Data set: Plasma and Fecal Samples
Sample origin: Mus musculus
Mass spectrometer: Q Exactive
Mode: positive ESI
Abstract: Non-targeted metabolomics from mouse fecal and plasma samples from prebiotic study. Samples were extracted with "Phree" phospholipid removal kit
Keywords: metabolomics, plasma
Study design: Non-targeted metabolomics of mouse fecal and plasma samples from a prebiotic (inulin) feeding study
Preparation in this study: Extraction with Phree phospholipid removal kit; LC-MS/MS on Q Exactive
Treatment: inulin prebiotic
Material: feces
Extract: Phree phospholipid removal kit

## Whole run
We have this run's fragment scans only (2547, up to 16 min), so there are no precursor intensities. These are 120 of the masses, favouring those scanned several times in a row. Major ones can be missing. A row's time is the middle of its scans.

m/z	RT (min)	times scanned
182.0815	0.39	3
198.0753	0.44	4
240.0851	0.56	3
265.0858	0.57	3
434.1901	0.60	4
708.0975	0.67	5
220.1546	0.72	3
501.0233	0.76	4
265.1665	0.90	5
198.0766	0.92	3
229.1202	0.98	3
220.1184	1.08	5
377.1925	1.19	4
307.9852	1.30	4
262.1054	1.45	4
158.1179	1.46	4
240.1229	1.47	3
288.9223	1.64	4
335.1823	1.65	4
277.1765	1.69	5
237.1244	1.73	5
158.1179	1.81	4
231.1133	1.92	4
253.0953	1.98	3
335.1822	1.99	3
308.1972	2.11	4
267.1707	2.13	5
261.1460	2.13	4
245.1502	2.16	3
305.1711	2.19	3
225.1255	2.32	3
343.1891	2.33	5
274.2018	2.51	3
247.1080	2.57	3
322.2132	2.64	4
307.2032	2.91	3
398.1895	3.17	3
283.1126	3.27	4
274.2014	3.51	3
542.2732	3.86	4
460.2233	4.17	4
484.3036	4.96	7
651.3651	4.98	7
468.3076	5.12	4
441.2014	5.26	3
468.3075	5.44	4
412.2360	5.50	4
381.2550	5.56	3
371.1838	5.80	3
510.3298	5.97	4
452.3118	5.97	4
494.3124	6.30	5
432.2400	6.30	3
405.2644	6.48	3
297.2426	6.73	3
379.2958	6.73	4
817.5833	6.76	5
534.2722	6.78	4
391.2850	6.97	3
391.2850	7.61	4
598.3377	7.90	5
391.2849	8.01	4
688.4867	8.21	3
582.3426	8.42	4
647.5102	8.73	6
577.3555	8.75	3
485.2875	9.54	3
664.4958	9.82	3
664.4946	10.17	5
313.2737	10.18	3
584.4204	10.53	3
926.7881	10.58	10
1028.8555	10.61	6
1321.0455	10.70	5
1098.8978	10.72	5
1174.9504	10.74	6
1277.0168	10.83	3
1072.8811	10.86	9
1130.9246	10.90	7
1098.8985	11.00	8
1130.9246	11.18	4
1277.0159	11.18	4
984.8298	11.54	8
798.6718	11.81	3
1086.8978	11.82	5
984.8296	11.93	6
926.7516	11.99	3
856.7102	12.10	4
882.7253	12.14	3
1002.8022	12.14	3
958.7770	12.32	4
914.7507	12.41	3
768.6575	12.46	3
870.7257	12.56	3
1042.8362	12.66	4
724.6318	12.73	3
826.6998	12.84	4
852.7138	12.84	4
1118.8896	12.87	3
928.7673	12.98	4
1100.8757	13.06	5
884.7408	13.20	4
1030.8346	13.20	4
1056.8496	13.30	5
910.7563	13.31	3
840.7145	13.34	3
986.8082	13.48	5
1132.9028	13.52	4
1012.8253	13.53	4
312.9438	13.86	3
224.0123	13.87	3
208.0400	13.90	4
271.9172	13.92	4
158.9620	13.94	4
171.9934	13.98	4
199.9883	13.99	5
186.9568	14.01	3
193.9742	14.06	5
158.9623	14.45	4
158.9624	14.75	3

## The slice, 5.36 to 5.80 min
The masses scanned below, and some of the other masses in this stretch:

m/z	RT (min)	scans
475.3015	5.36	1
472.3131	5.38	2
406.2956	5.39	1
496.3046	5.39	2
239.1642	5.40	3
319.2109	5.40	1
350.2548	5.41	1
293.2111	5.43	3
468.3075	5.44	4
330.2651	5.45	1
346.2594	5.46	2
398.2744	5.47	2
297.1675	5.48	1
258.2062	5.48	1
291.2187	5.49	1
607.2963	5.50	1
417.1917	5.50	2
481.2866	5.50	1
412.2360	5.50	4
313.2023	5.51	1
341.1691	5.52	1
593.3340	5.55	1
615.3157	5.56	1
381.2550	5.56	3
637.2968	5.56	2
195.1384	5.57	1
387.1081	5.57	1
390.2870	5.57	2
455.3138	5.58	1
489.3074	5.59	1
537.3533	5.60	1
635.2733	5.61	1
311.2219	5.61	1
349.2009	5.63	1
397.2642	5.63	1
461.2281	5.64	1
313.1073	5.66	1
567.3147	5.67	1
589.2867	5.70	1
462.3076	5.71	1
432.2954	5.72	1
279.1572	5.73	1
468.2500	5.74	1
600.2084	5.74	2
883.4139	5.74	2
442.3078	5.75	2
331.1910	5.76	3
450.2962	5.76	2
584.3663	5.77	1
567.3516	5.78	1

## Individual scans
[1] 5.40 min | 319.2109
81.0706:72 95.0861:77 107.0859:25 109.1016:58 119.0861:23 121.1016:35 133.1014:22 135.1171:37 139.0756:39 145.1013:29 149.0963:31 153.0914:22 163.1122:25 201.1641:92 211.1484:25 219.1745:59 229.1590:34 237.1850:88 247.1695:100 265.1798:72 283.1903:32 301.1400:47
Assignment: Likely formula C16H30O6 ([M+H]+, ion C16H31O6+). Estimated probability 0.99. Likely class: Fatty Acyls.
Ranked candidates for C16H30O6 [M+H]+:
- 7,8-dihydroxyhexadecanedioic acid, O=C(O)CCCCCCCC(O)C(O)CCCCCC(=O)O (0.23)
- none of these (0.77)
Annotated peaks:
- 283.1903 C16H27O4+ loss of 2 H2O
- 265.1798 C16H25O3+ loss of 3 H2O
- 247.1695 C16H23O2+
- 237.1850 C15H25O2+
- 229.1590 C16H21O+
- 219.1745 C15H23O+
- 201.1641 C15H21+
- 163.1122 C11H15O+
- 153.0914 C9H13O2+
- 149.0963 C10H13O+
- 145.1013 C11H13+
- 139.0756 C8H11O2+
- 135.1171 C10H15+
- 133.1014 C10H13+
- 121.1016 C9H13+
- 119.0861 C9H11+
- 109.1016 C8H13+
- 107.0859 C8H11+
- 95.0861 C7H11+
- 81.0706 C6H9+

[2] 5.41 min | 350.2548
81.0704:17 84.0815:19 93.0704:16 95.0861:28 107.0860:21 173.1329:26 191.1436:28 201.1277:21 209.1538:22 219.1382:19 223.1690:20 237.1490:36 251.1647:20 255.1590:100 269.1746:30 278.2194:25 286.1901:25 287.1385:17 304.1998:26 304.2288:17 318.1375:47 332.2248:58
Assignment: Small ions: 107.0860 C8H11+, 95.0861 C7H11+, 93.0704 C7H9+, 84.0815 C5H10N+, 81.0704 C6H9+. Formula: undetermined. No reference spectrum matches.

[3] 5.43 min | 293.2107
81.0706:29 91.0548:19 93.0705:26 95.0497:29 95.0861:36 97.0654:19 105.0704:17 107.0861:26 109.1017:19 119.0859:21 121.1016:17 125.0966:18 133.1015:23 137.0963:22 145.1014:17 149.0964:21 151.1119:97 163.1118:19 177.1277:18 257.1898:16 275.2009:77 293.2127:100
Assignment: Composition C18H29O3+; not identified further. Estimated probability 1.00.
Annotated peaks:
- 293.2127 C18H29O3+ (precursor)
- 275.2009 C18H27O2+ loss of H2O
- 257.1898 C18H25O+ loss of 2 H2O
- 177.1277 C12H17O+ loss of C6H12O2
- 163.1118 C11H15O+ loss of C7H14O2
- 151.1119 C10H15O+ loss of C8H14O2
- 149.0964 C10H13O+ loss of C8H16O2
- 145.1014 C11H13+ loss of C7H16O3
- 137.0963 C9H13O+ loss of C9H16O2
- 133.1015 C10H13+ loss of C8H16O3
- 125.0966 C8H13O+ loss of C10H16O2
- 121.1016 C9H13+ loss of C9H16O3
- 119.0859 C9H11+ loss of C9H18O3
- 109.1017 C8H13+ loss of C10H16O3
- 107.0861 C8H11+ loss of C10H18O3
- 105.0704 C8H9+ loss of C10H20O3
- 97.0654 C6H9O+ loss of C12H20O2
- 95.0861 C7H11+ loss of C11H18O3
- 95.0497 C6H7O+ loss of C12H22O2
- 93.0705 C7H9+
- 91.0548 C7H7+
- 81.0706 C6H9+

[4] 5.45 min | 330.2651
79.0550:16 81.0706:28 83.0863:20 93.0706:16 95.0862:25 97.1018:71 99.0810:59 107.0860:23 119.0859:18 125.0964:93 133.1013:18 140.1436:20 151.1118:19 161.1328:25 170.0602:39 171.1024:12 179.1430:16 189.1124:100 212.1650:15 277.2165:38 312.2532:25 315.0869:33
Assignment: Composition C18H36NO4+; not identified further. Estimated probability 1.00.
Annotated peaks:
- 312.2532 C18H34NO3+ loss of H2O
- 277.2165 C18H29O2+ loss of 2 H2O + NH3
- 212.1650 C12H22NO2+ loss of C6H14O2
- 189.1124 C9H17O4+ loss of C9H19N
- 179.1430 C12H19O+
- 171.1024 C9H15O3+ loss of C9H21NO
- 161.1328 C12H17+
- 151.1118 C10H15O+
- 133.1013 C10H13+
- 125.0964 C8H13O+
- 119.0859 C9H11+
- 107.0860 C8H11+
- 99.0810 C6H11O+
- 97.1018 C7H13+
- 95.0862 C7H11+
- 93.0706 C7H9+
- 83.0863 C6H11+
- 81.0706 C6H9+
- 79.0550 C6H7+

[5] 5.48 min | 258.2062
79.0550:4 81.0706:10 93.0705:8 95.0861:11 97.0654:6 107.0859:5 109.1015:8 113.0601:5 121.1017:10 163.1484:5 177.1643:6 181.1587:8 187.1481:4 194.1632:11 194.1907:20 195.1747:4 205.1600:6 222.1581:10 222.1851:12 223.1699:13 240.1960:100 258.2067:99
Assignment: Likely formula C14H27NO3 ([M+H]+, ion C14H28NO3+). Estimated probability 0.90.
Ranked candidates for C14H27NO3 [M+H]+:
- 4-amino-5-oxotetradecanoic acid, CCCCCCCCCC(=O)C(N)CCC(=O)O (0.10)
- none of these (0.90)
Annotated peaks:
- 258.2067 C14H28NO3+ (precursor)
- 240.1960 C14H26NO2+ loss of H2O
- 223.1699 C14H23O2+ loss of H2O + NH3
- 222.1851 C14H24NO+ loss of 2 H2O
- 205.1600 C14H21O+ loss of 2 H2O + NH3
- 195.1747 C13H23O+ loss of CH5NO2
- 194.1907 C13H24N+ loss of CH2O2 + H2O
- 187.1481 C14H19+
- 181.1587 C12H21O+ loss of C2H7NO2
- 177.1643 C13H21+
- 163.1484 C12H19+
- 121.1017 C9H13+
- 113.0601 C6H9O2+ loss of C8H19NO
- 109.1015 C8H13+ loss of C6H15NO3
- 107.0859 C8H11+
- 97.0654 C6H9O+ loss of C8H19NO2
- 95.0861 C7H11+ loss of C7H17NO3
- 93.0705 C7H9+
- 81.0706 C6H9+ loss of C8H19NO3
- 79.0550 C6H7+

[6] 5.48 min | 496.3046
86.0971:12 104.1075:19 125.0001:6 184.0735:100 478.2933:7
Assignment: Lipid PC 15:0 (C23H46NO8P, [M+H]+); chains and positions are not fixed. Estimated probability 0.95.
Annotated peaks:
- 478.2933 C23H45NO7P+ loss of H2O
- 184.0735 C5H15NO4P+
- 125.0001 C2H6O4P+
- 104.1075 C5H14NO+
- 86.0971 C5H12N+

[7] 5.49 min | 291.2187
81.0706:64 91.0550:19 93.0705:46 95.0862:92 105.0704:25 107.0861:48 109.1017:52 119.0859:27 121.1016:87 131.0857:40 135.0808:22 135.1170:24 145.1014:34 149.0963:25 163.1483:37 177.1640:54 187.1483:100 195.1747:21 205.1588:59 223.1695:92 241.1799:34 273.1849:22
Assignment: Likely formula C15H30O5 ([M+H]+, ion C15H31O5+). Estimated probability 0.99.
Annotated peaks:
- 241.1799 C14H25O3+
- 223.1695 C14H23O2+
- 205.1588 C14H21O+
- 195.1747 C13H23O+
- 187.1483 C14H19+
- 177.1640 C13H21+
- 163.1483 C12H19+
- 149.0963 C10H13O+
- 145.1014 C11H13+
- 135.1170 C10H15+
- 135.0808 C9H11O+
- 131.0857 C10H11+
- 121.1016 C9H13+
- 119.0859 C9H11+
- 109.1017 C8H13+
- 107.0861 C8H11+
- 105.0704 C8H9+
- 95.0862 C7H11+
- 93.0705 C7H9+
- 91.0550 C7H7+
- 81.0706 C6H9+

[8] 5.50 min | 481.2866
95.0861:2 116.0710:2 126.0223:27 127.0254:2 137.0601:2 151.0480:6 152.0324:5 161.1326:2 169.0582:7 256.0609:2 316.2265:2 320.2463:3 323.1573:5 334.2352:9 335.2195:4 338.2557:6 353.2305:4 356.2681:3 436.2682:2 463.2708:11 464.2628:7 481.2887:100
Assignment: Small ions: 161.1326 C12H17+, 116.0710 C5H10NO2+, 95.0861 C7H11+. Formula: undetermined. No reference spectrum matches.

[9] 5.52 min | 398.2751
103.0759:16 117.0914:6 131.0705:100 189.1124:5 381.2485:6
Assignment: Likely formula C18H36O8 ([M+NH4]+, ion C18H40NO8+). Estimated probability 0.97. Likely class: Organooxygen compounds.
Ranked candidates for C18H36O8 [M+NH4]+:
- CC(O)COC(C)COC(C)COC(C)COC(C)COC(C)C(=O)O (in silico) (0.14)
- CC(O)COC(C)COC(C)COC(C)C(=O)OC(C)COC(C)CO (0.05)
- none of these (0.81)
Annotated peaks:
- 381.2485 C18H37O8+ loss of NH3
- 189.1124 C9H17O4+
- 131.0705 C6H11O3+
- 117.0914 C6H13O2+
- 103.0759 C5H11O2+

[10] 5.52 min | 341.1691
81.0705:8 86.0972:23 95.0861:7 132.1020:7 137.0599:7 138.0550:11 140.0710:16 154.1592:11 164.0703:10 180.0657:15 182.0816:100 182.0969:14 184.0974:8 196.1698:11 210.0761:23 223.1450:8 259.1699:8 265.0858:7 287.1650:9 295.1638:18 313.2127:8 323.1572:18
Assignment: Neutral losses: CH2O2 to 295.1638. Small ions: 154.1592 C10H20N+, 140.0710 C7H10NO2+, 95.0861 C7H11+, 86.0972 C5H12N+, 81.0705 C6H9+. Formula: undetermined. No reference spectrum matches.

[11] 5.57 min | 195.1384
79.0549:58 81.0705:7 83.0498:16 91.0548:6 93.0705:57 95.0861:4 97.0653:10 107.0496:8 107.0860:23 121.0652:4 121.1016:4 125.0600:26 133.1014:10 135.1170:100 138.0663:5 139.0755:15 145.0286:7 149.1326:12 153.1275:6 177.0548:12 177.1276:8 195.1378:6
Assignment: Composition C12H19O2+; not identified further. Estimated probability 1.00.
Annotated peaks:
- 195.1378 C12H19O2+ (precursor)
- 177.1276 C12H17O+ loss of H2O
- 153.1275 C10H17O+ loss of C2H2O
- 149.1326 C11H17+ loss of CH2O2
- 139.0755 C8H11O2+ loss of C4H8
- 135.1170 C10H15+ loss of C2H4O2
- 133.1014 C10H13+ loss of C2H6O2
- 125.0600 C7H9O2+ loss of C5H10
- 121.1016 C9H13+ loss of C3H6O2
- 121.0652 C8H9O+ loss of C4H10O
- 107.0860 C8H11+ loss of C4H8O2
- 107.0496 C7H7O+ loss of C5H12O
- 97.0653 C6H9O+ loss of C6H10O
- 95.0861 C7H11+ loss of C5H8O2
- 93.0705 C7H9+ loss of C5H10O2
- 91.0548 C7H7+ loss of C5H12O2
- 83.0498 C5H7O+ loss of C7H12O
- 81.0705 C6H9+ loss of C6H10O2
- 79.0549 C6H7+ loss of C6H12O2

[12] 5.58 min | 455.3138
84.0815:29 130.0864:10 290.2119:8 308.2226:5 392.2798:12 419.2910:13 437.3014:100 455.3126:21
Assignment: Composition C24H43N2O6+; not identified further. Estimated probability 0.99.
Annotated peaks:
- 455.3126 C24H43N2O6+ (precursor)
- 437.3014 C24H41N2O5+ loss of H2O
- 419.2910 C24H39N2O4+ loss of 2 H2O
- 392.2798 C23H38NO4+ loss of CH5NO2
- 308.2226 C18H30NO3+ loss of C6H13NO3
- 290.2119 C18H28NO2+ loss of C6H15NO4
- 130.0864 C6H12NO2+
- 84.0815 C5H10N+

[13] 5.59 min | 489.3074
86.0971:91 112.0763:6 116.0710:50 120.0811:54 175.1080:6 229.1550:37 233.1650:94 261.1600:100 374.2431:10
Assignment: Likely formula C26H40N4O5 ([M+H]+, ion C26H41N4O5+). Estimated probability 0.97. Likely class: Polypeptides.
Ranked candidates for C26H40N4O5 [M+H]+:
- CCC(C)C(N)C(=O)NC(Cc1ccccc1)C(=O)NC(C(=O)N1CCCC1C(=O)O)C(C)CC (in silico) (0.09)
- CCC(C)C(N)C(=O)NC(Cc1ccccc1)C(=O)NC(CC(C)C)C(=O)N1CCCC1C(=O)O (in silico) (0.03)
- CCC(C)C(NC(=O)C(Cc1ccccc1)NC(=O)C(N)CC(C)C)C(=O)N1CCCC1C(=O)O (in silico) (0.03)
- none of these (0.85)
Annotated peaks:
- 374.2431 C21H32N3O3+ loss of C5H9NO2
- 261.1600 C15H21N2O2+
- 233.1650 C14H21N2O+
- 229.1550 C11H21N2O3+
- 175.1080 C7H15N2O3+
- 120.0811 C8H10N+
- 116.0710 C5H10NO2+
- 112.0763 C6H10NO+
- 86.0971 C5H12N+

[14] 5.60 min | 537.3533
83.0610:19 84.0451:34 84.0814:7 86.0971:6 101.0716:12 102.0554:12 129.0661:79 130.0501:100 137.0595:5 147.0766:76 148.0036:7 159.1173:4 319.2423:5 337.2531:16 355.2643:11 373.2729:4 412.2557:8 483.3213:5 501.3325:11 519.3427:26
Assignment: Neutral formula C29H48N2O7 ([M+H]+); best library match Gln-CA, SMILES CC(CCC(=O)NC(CCC(N)=O)C(=O)O)C1CCC2C3C(O)CC4CC(O)CCC4(C)C3CC(O)C12C. The spectrum does not separate it from Gln-aMCA (CC(CCC(=O)NC(CCC(N)=O)C(=O)O)C1CCC2C3C(O)C(O)C4CC(O)CCC4(C)C3CCC12C).
Annotated peaks:
- 519.3427 C29H47N2O6+ loss of H2O
- 501.3325 C29H45N2O5+ loss of 2 H2O
- 483.3213 C29H43N2O4+ loss of 3 H2O
- 373.2729 C24H37O3+ loss of C5H12N2O4
- 355.2643 C24H35O2+ loss of C5H14N2O5
- 159.1173 C12H15+
- 147.0766 C5H11N2O3+
- 130.0501 C5H8NO3+
- 129.0661 C5H9N2O2+
- 102.0554 C4H8NO2+
- 101.0716 C4H9N2O+
- 84.0814 C5H10N+
- 84.0451 C4H6NO+
- 83.0610 C4H7N2+

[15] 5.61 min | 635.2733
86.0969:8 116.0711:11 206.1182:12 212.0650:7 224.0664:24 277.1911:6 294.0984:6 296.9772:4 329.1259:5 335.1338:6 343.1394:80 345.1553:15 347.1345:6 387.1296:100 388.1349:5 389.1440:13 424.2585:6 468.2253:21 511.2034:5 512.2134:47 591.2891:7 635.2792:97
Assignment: Small ions: 116.0711 C5H10NO2+, 86.0969 C5H12N+. Formula: undetermined. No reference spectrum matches.

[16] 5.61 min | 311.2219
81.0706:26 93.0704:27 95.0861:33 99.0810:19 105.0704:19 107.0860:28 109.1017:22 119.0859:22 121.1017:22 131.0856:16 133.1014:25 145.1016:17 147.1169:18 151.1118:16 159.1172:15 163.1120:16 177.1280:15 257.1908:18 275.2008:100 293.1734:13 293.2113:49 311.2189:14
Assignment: Composition C18H31O4+; not identified further. Estimated probability 1.00. Likely class: Fatty Acyls.
Annotated peaks:
- 311.2189 C18H31O4+ (precursor)
- 293.2113 C18H29O3+ loss of H2O
- 275.2008 C18H27O2+ loss of 2 H2O
- 257.1908 C18H25O+ loss of 3 H2O
- 177.1280 C12H17O+ loss of C6H14O3
- 163.1120 C11H15O+ loss of C7H16O3
- 159.1172 C12H15+
- 151.1118 C10H15O+ loss of C8H16O3
- 147.1169 C11H15+ loss of C7H16O4
- 145.1016 C11H13+
- 133.1014 C10H13+ loss of C8H18O4
- 131.0856 C10H11+
- 121.1017 C9H13+ loss of C9H18O4
- 119.0859 C9H11+ loss of C9H20O4
- 109.1017 C8H13+
- 107.0860 C8H11+
- 105.0704 C8H9+
- 99.0810 C6H11O+
- 95.0861 C7H11+
- 93.0704 C7H9+
- 81.0706 C6H9+

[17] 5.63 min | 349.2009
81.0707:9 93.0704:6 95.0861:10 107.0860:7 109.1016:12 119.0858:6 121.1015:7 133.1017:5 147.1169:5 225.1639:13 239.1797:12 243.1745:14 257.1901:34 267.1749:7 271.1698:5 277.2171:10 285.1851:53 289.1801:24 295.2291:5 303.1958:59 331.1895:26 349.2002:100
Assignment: Likely formula C20H28O5 ([M+H]+, ion C20H29O5+). Estimated probability 0.94.
Ranked candidates for C20H28O5 [M+H]+:
- Gibberellin A53, C=C1CC23CC1(O)CCC2C1(C)CCCC(C)(C(=O)O)C1C3C(=O)O (0.09)
- C=C1CC23CC1CCC2C1(CO)CCCC(C)(C(=O)O)C1C3C(=O)O (0.07)
- C=C1CC2(C=O)CC1CCC2C1(C)CCCC(C)(C(=O)O)C1C(=O)O (0.03)
- none of these (0.81)
Annotated peaks:
- 349.2002 C20H29O5+ (precursor)
- 331.1895 C20H27O4+ loss of H2O
- 303.1958 C19H27O3+ loss of CH2O2
- 289.1801 C18H25O3+ loss of C2H4O2
- 285.1851 C19H25O2+ loss of CH2O2 + H2O
- 277.2171 C18H29O2+ loss of C2O3
- 271.1698 C18H23O2+ loss of C2H6O3
- 267.1749 C19H23O+
- 257.1901 C18H25O+ loss of C2H4O4
- 243.1745 C17H23O+ loss of C3H6O4
- 239.1797 C18H23+ loss of C2H6O5
- 225.1639 C17H21+ loss of C3H8O5
- 147.1169 C11H15+
- 133.1017 C10H13+
- 121.1015 C9H13+
- 119.0858 C9H11+
- 109.1016 C8H13+
- 107.0860 C8H11+
- 95.0861 C7H11+
- 93.0704 C7H9+
- 81.0707 C6H9+

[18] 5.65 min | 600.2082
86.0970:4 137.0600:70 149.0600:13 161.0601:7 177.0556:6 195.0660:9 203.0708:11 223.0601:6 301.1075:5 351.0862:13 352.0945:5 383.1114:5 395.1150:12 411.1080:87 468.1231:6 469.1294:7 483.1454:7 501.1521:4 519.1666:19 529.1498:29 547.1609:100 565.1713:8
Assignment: Likely formula C30H30O12 ([M+NH4]+, ion C30H34NO12+). Estimated probability 0.91.
Annotated peaks:
- 565.1713 C30H29O11+ loss of H2O + NH3
- 547.1609 C30H27O10+ loss of 2 H2O + NH3
- 529.1498 C30H25O9+
- 519.1666 C29H27O9+
- 483.1454 C29H23O7+
- 469.1294 C28H21O7+
- 411.1080 C22H19O8+ loss of C8H15NO4
- 395.1150 C22H19O7+
- 351.0862 C20H15O6+
- 301.1075 C17H17O5+
- 223.0601 C11H11O5+
- 203.0708 C12H11O3+
- 195.0660 C10H11O4+
- 177.0556 C10H9O3+
- 161.0601 C10H9O2+
- 149.0600 C9H9O2+
- 137.0600 C8H9O2+

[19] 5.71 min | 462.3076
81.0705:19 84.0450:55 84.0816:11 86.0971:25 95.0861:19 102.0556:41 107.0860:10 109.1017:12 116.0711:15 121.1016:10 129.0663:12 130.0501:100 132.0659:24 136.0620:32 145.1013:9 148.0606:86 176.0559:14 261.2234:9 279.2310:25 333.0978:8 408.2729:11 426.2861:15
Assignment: Likely formula C23H43NO8 ([M+H]+, ion C23H44NO8+). Estimated probability 0.76.
Ranked candidates for C23H43NO8 [M+H]+:
- O=C(O)CCC(NC(=O)CCCCCCCC(O)C(O)CCCCCCCCO)C(=O)O (in silico) (0.15)
- none of these (0.85)
Annotated peaks:
- 426.2861 C23H40NO6+ loss of 2 H2O
- 176.0559 C6H10NO5+
- 148.0606 C5H10NO4+
- 145.1013 C11H13+
- 132.0659 C5H10NO3+
- 130.0501 C5H8NO3+
- 121.1016 C9H13+
- 116.0711 C5H10NO2+
- 109.1017 C8H13+
- 107.0860 C8H11+
- 102.0556 C4H8NO2+
- 95.0861 C7H11+
- 86.0971 C5H12N+
- 84.0816 C5H10N+
- 84.0450 C4H6NO+
- 81.0705 C6H9+

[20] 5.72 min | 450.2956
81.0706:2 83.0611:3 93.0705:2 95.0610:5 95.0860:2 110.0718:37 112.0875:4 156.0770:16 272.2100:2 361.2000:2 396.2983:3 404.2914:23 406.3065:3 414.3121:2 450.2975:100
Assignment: Likely formula C24H39N3O5 ([M+H]+, ion C24H40N3O5+). Estimated probability 0.75. Likely class: Carboxylic acids and derivatives.
Annotated peaks:
- 450.2975 C24H40N3O5+ (precursor)
- 406.3065 C23H40N3O3+ loss of CO2
- 404.2914 C23H38N3O3+ loss of CH2O2
- 156.0770 C6H10N3O2+
- 112.0875 C5H10N3+
- 110.0718 C5H8N3+
- 95.0860 C7H11+
- 95.0610 C5H7N2+
- 93.0705 C7H9+
- 83.0611 C4H7N2+
- 81.0706 C6H9+

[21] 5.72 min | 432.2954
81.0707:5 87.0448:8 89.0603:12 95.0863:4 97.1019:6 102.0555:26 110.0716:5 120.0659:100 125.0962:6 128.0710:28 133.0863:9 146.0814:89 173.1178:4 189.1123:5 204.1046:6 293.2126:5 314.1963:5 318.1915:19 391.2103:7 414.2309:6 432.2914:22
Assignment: Likely formula C22H41NO7 ([M+H]+, ion C22H42NO7+). Estimated probability 0.91.
Annotated peaks:
- 318.1915 C15H28NO6+ loss of C7H14O
- 314.1963 C16H28NO5+ loss of C6H14O2
- 189.1123 C9H17O4+
- 173.1178 C9H17O3+
- 146.0814 C6H12NO3+
- 133.0863 C6H13O3+
- 128.0710 C6H10NO2+
- 125.0962 C8H13O+
- 120.0659 C4H10NO3+
- 102.0555 C4H8NO2+
- 97.1019 C7H13+
- 95.0863 C7H11+
- 89.0603 C4H9O2+
- 87.0448 C4H7O2+
- 81.0707 C6H9+

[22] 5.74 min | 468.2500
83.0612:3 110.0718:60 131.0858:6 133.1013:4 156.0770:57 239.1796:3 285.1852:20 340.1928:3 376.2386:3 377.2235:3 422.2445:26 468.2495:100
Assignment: Likely formula C26H33N3O5 ([M+H]+, ion C26H34N3O5+). Estimated probability 0.73.
Annotated peaks:
- 468.2495 C26H34N3O5+ (precursor)
- 422.2445 C25H32N3O3+ loss of CH2O2
- 377.2235 C24H29N2O2+ loss of C2H5NO3
- 376.2386 C24H30N3O+ loss of C2H4O4
- 340.1928 C21H26NO3+ loss of C5H8N2O2
- 285.1852 C19H25O2+ loss of C7H9N3O3
- 239.1796 C18H23+
- 156.0770 C6H10N3O2+
- 133.1013 C10H13+
- 131.0858 C10H11+
- 110.0718 C5H8N3+
- 83.0612 C4H7N2+

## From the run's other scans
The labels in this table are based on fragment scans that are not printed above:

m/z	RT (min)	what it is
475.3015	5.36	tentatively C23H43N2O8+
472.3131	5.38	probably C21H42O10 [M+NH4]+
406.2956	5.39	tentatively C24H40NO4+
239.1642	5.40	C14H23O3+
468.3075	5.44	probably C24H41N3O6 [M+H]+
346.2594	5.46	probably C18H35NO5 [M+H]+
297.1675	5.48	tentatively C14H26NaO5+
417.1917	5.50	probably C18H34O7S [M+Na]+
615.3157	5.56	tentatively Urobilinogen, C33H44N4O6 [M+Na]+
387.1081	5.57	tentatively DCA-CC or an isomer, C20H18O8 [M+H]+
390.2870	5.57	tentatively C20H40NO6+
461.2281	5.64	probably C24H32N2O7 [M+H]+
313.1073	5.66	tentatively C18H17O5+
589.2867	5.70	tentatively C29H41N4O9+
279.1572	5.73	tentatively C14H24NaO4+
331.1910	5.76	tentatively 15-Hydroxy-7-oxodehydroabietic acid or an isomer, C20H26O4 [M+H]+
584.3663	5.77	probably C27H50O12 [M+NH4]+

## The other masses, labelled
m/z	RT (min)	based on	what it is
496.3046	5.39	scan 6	PC 15:0, C23H46NO8P [M+H]+
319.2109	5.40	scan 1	probably C16H30O6 [M+H]+
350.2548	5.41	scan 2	unknown
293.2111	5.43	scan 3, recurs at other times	C18H29O3+ (perhaps background, or a peak's tail)
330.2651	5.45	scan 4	C18H36NO4+
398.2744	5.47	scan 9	probably C18H36O8 [M+NH4]+
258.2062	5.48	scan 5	probably C14H27NO3 [M+H]+
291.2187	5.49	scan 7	probably C15H30O5 [M+H]+
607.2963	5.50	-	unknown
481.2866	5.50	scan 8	unknown
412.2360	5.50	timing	probably [M+NH4]+ of the molecule that gives 417.1917 (C18H34O7S)
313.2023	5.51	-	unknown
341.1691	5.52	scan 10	unknown
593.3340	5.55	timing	probably [M+H]+ of the molecule that gives 615.3157 (tentatively Urobilinogen)
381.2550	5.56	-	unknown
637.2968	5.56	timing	probably [M+2Na-H]+ of the molecule that gives 615.3157 (tentatively Urobilinogen)
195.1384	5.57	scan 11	C12H19O2+
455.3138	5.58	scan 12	C24H43N2O6+
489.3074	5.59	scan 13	probably C26H40N4O5 [M+H]+
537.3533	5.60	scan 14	putatively Gln-CA or an isomer, C29H48N2O7 [M+H]+
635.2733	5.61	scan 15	unknown
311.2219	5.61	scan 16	C18H31O4+
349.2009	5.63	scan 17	probably C20H28O5 [M+H]+
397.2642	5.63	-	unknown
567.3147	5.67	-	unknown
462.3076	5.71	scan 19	probably C23H43NO8 [M+H]+
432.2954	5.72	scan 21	probably C22H41NO7 [M+H]+
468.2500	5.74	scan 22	probably C26H33N3O5 [M+H]+
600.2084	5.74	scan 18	probably C30H30O12 [M+NH4]+
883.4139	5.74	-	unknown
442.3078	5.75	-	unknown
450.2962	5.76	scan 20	probably C24H39N3O5 [M+H]+
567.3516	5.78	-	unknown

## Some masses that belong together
- At 5.50 min, 2 masses probably come from one molecule, C18H34O7S: 417.1917 [M+Na]+ and 412.2360 [M+NH4]+.
- At 5.56 min, 3 masses probably come from one molecule, tentatively Urobilinogen (C33H44N4O6): 615.3157 [M+Na]+, 593.3340 [M+H]+ and 637.2968 [M+2Na-H]+.